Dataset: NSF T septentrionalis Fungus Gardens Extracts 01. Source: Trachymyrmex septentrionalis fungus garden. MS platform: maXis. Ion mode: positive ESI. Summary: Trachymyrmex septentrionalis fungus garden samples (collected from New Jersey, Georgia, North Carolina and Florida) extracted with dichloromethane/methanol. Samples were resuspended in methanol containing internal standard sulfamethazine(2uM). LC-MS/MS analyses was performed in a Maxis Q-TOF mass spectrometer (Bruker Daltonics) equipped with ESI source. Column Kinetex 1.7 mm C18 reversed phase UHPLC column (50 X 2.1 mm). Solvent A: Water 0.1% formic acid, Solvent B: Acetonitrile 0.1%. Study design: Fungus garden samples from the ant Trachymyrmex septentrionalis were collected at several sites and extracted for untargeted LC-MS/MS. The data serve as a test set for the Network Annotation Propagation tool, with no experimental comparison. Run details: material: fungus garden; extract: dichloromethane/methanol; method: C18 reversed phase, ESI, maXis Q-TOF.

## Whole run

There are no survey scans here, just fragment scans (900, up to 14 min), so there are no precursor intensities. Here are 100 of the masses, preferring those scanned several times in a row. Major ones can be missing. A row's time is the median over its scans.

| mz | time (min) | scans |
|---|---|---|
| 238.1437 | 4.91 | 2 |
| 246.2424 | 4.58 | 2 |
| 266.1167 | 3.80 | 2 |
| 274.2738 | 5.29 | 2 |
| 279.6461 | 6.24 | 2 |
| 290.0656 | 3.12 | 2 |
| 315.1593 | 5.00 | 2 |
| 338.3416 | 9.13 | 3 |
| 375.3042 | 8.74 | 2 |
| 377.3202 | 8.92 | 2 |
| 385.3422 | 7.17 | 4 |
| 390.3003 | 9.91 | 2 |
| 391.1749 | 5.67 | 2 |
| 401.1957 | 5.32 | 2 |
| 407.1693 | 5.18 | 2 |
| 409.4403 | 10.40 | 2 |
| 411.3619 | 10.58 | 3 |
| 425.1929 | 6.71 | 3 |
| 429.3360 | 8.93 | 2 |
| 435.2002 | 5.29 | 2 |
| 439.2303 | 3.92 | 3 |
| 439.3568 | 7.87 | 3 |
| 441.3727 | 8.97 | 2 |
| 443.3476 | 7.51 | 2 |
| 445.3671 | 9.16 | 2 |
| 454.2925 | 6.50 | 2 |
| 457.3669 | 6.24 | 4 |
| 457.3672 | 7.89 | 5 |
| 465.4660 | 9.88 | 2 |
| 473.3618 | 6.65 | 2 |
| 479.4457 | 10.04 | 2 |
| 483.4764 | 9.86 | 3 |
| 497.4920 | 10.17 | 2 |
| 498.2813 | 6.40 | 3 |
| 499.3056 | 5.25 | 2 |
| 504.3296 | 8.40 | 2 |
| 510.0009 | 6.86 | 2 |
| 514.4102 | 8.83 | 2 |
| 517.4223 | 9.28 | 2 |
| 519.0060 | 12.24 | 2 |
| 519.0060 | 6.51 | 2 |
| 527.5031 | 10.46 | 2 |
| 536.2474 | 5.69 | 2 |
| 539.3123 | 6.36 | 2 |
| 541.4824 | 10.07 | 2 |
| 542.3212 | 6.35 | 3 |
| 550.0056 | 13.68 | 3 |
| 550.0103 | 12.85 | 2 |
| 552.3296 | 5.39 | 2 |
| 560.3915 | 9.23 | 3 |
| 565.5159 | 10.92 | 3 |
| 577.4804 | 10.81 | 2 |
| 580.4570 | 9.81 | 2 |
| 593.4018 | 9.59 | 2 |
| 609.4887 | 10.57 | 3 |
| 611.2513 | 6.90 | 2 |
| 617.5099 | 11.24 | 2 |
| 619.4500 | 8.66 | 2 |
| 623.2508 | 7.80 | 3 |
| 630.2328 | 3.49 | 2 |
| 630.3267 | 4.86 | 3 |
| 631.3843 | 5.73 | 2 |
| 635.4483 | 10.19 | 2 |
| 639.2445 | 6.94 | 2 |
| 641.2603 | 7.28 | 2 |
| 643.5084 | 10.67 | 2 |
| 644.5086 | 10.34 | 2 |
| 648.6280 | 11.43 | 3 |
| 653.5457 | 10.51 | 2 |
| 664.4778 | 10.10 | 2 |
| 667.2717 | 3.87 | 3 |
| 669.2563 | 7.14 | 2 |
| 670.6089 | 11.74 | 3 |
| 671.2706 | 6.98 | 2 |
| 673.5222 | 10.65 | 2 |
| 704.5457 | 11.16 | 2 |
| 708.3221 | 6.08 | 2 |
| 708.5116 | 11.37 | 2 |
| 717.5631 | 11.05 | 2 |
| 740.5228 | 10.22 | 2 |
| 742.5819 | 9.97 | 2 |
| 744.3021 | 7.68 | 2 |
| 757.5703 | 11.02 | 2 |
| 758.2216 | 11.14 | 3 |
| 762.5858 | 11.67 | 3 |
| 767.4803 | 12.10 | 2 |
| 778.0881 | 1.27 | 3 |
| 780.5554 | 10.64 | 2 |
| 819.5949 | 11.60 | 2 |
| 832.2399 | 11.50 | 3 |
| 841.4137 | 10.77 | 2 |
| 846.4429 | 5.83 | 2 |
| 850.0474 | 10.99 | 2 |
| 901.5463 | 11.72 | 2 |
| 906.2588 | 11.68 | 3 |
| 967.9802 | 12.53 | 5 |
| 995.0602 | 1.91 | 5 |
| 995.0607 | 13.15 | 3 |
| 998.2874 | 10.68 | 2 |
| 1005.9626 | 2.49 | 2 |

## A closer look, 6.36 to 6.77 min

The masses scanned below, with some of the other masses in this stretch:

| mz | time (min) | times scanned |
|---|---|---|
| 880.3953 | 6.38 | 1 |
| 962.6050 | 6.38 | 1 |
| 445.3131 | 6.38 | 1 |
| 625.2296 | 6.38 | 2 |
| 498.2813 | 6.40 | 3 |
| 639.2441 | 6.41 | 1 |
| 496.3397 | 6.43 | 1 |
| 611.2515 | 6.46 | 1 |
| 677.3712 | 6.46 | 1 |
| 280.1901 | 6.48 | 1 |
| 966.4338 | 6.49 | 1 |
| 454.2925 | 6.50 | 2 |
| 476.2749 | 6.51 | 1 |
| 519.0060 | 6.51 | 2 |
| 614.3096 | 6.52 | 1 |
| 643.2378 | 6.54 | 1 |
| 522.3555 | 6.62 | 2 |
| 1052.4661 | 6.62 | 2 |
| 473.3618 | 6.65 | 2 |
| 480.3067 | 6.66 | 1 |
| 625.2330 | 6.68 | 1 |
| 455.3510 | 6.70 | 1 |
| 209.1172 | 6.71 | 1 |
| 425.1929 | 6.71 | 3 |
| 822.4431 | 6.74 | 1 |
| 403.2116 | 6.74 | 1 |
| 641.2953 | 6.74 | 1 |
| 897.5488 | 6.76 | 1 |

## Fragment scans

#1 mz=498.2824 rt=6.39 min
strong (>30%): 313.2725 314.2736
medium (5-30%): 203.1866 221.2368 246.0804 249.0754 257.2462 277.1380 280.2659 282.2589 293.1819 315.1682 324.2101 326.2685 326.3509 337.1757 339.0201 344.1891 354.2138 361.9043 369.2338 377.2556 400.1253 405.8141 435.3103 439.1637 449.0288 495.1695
Probably LPS 16:0, C22H44NO9P, as [M+H]+.
Annotated peaks: 249.0754 C13H13O5+; 257.2462 C16H33O2+; 313.2725 C19H37O3+; 315.1682 C15H25NO6+•; 326.2685 C19H36NO3+; 337.1757 C15H30O6P+

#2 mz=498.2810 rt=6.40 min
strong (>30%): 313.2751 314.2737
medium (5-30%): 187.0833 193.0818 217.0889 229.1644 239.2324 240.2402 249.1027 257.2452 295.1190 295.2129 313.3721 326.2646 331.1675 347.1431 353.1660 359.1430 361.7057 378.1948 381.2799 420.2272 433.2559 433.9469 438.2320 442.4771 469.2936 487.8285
Best ion formula, uncertain: C22H45NO9P+.

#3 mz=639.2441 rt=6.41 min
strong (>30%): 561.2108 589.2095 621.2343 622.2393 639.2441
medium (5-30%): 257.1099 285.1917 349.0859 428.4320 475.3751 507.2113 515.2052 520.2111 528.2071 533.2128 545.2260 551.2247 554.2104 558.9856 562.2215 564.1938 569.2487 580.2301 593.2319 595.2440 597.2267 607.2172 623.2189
Best ion formula, uncertain: C35H35N4O8+.
Annotated peaks: 349.0859 C24H13O3+; 507.2113 C28H31N2O7+; 520.2111 C33H30NO5+; 533.2128 C29H31N3O7+•; 545.2260 C31H33N2O7+ loss of C4H2N2O; 561.2108 C33H29N4O5+ loss of C2H6O3; 589.2095 C34H29N4O6+; 607.2172 C34H31N4O7+ loss of CH4O; 621.2343 C35H33N4O7+ loss of H2O; 639.2441 C35H35N4O8+ precursor

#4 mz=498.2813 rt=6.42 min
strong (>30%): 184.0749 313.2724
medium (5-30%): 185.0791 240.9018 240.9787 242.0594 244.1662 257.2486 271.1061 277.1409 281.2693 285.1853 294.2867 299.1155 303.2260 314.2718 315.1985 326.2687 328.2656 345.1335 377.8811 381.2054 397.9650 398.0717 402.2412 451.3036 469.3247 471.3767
Tentatively the lipid LPS 16:0 (C22H44NO9P, [M+H]+).
Annotated peaks: 184.0749 C12H10NO+; 285.1853 C19H25O2+; 313.2724 C19H37O3+; 326.2687 C19H36NO3+; 402.2412 C20H37NO5P+

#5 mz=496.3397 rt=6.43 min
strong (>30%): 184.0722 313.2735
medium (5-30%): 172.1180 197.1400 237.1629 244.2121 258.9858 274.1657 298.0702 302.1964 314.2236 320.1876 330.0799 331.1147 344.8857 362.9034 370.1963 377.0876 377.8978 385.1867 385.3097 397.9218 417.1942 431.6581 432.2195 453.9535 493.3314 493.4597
Ion formula C24H51NO7P+; adduct and structure open. Likely class: Glycerophospholipids.
Annotated peaks: 184.0722 C5H15NO4P+; 237.1629 C18H21+; 313.2735 C19H37O3+; 314.2236 C21H30O2+•

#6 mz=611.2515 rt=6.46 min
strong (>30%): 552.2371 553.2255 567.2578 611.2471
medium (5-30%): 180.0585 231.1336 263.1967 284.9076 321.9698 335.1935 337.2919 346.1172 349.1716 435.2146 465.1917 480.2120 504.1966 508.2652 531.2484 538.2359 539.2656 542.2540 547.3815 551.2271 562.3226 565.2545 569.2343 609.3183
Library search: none. Formula: undetermined. Mass differences fit C6H10O4 to 465.1917.

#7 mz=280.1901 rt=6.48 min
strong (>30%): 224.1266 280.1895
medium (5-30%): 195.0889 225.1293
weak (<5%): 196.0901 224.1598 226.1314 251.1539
Best ion formula, uncertain: C16H26NO3+. A better scan would help confirm this.

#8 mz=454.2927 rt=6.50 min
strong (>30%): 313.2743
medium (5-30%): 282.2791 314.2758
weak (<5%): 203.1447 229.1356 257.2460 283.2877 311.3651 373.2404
Fragments are those of a lysophosphatidylethanolamine. Mass fits LPE 16:0, C21H44NO7P, as [M+H]+.
Annotated peaks: 282.2791 C18H36NO+; 313.2743 C19H37O3+

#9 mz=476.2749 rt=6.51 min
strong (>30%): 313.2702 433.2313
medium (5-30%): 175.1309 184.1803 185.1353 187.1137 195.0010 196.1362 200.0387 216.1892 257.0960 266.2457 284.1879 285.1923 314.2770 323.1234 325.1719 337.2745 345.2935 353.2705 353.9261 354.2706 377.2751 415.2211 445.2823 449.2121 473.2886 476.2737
Comes out with scan 8, and the two masses fit one molecule, C21H44NO7P, as [M+H]+ there and [M+Na]+ here. Tentatively the lipid LPE 16:0 (C21H44NO7P, [M+Na]+).

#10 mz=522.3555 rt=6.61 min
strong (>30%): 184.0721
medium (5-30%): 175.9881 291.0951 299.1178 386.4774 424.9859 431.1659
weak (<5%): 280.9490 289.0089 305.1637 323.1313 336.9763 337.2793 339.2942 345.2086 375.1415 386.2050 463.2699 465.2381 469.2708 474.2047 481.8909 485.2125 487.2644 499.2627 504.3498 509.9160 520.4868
Ion formula C26H53NO7P+; adduct and structure open. Likely class: Glycerophospholipids.

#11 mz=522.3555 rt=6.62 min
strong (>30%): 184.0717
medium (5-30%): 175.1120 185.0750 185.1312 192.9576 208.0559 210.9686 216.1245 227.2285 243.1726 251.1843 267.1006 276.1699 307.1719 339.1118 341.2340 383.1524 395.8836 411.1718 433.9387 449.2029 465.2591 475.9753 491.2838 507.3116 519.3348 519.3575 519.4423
Ion formula C26H53NO7P+; adduct and structure open. A better scan would help confirm this.

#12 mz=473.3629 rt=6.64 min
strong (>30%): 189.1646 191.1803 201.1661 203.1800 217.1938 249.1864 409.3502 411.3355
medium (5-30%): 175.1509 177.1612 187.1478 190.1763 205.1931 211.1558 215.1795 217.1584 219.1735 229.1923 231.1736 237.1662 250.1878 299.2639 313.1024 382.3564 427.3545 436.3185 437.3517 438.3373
Ion formula C30H49O4+; adduct and structure open.

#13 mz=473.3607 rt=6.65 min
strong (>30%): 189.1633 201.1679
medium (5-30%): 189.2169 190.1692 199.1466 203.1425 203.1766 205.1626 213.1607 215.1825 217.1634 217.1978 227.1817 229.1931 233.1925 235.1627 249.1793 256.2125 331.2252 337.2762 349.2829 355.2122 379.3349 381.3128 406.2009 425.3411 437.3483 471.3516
Best ion formula, uncertain: C30H49O4+. Much of the strong signal is not assigned to this ion.

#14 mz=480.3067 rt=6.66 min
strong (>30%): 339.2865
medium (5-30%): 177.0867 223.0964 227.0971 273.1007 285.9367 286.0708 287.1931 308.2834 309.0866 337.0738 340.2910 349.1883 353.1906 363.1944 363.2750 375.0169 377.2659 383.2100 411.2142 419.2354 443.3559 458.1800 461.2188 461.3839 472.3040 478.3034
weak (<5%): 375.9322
Lipid: LPE 18:1 (C23H46NO7P, [M+H]+). Double-bond position and branching are not determined.
Annotated peaks: 223.0964 C12H15O4+; 363.1944 C17H32O6P+

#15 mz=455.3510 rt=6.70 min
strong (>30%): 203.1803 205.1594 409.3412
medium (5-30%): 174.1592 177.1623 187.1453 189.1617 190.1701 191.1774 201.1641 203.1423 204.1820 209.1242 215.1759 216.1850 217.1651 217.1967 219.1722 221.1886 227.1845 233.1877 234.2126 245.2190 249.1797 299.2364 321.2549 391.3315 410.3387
Ion formula C30H47O3+; adduct and structure open. A better scan would help confirm this.

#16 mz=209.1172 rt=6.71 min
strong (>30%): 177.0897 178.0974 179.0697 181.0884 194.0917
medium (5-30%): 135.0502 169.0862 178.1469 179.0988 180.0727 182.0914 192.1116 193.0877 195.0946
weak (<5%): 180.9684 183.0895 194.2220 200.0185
Best ion formula, uncertain: C12H17O3+. The call may need more than this one scan. Much of the strong signal is not assigned to this ion.

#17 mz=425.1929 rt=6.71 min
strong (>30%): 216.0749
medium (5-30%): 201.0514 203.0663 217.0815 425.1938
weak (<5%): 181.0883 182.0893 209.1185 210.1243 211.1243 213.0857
Likely formula C23H30O6 ([M+Na]+, ion C23H30NaO6+). A better scan would help confirm this.
Annotated peaks: 201.0514 C10H10NaO3+; 216.0749 C11H13NaO3+•; 425.1938 C23H30NaO6+ precursor
Possible structures for C23H30O6 [M+Na]+ (probability): 0.30 C=CCc1cc(OC)c(OC(C)C(OCC)c2ccc(O)c(OC)c2)c(OC)c1; 0.26 C=CCc1cc(OC)c(OC(C)Cc2cc(OC)c(OC)c(OC)c2)c(OC)c1; 0.44 other

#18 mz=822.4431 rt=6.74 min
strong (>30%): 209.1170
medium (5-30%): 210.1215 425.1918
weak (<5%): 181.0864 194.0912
Best ion formula, uncertain: C46H64NO12+. Another ion of the same compound would help confirm this.
Annotated peaks: 209.1170 C12H17O3+

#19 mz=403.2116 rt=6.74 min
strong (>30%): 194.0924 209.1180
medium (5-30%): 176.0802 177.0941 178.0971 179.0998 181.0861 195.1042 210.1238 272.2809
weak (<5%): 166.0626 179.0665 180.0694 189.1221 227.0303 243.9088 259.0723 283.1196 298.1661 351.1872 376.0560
Appears at about the same time as scan 17, and the two masses fit one molecule, C23H30O6, as [M+Na]+ there and [M+H]+ here. The ion is then C23H31O6+.
Annotated peaks: 181.0861 C10H13O3+; 209.1180 C12H17O3+
Possible structures for C23H30O6 [M+H]+ (probability): 0.36 C=CCc1cc(OC)c(OC(C)Cc2cc(OC)c(OC)c(OC)c2)c(OC)c1; 0.12 CC=Cc1cc(OC)c(OC(C)Cc2cc(OC)c(OC)c(OC)c2)c(OC)c1; 0.52 other

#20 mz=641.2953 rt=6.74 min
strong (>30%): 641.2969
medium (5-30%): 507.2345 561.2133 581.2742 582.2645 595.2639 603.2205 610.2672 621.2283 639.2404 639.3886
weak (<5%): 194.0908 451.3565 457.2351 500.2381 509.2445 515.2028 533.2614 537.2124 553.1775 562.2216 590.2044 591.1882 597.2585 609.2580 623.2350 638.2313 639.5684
Best ion formula, uncertain: C36H41N4O7+. A better scan would help confirm this.

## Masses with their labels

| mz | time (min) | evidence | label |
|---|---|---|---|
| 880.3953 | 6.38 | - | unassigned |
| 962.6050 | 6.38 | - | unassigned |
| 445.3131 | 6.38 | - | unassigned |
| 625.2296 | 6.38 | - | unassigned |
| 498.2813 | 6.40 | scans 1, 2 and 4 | likely LPS 16:0, C22H44NO9P [M+H]+ |
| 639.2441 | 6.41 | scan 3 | tentatively C35H35N4O8+ |
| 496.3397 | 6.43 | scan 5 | C24H51NO7P+ |
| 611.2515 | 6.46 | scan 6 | unassigned |
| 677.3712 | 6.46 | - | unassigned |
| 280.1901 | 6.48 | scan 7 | tentatively C16H26NO3+ |
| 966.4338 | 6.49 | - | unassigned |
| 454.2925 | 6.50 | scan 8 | LPE 16:0, C21H44NO7P [M+H]+ |
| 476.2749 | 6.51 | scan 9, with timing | probably [M+Na]+ of the molecule that gives 454.2925 (LPE 16:0) |
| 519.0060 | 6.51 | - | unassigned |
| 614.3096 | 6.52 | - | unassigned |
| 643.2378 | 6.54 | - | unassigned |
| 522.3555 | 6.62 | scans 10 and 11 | C26H53NO7P+ |
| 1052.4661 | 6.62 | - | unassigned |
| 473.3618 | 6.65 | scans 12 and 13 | probably C30H49O4+ |
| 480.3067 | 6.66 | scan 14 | LPE 18:1, C23H46NO7P [M+H]+ |
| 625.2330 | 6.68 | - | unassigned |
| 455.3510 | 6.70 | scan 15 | probably C30H47O3+ |
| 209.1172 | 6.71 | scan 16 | tentatively C12H17O3+ (the spectrum may be mixed) |
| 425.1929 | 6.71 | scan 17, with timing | probably [M+Na]+ of the molecule that gives 403.2116 (C23H30O6) |
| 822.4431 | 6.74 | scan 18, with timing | probably [2M+NH4]+ of the molecule that gives 403.2116 (C23H30O6) |
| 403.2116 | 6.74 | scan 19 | probably C23H30O6 [M+H]+ |
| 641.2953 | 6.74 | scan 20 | tentatively C36H41N4O7+ |
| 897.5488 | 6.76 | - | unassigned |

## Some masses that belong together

- At 6.50 min, 2 masses probably come from one molecule, LPE 16:0 (C21H44NO7P): 454.2925 [M+H]+ and 476.2749 [M+Na]+.
- At 6.74 min, 3 masses probably come from one molecule, C23H30O6: 403.2116 [M+H]+, 425.1929 [M+Na]+ and 822.4431 [2M+NH4]+.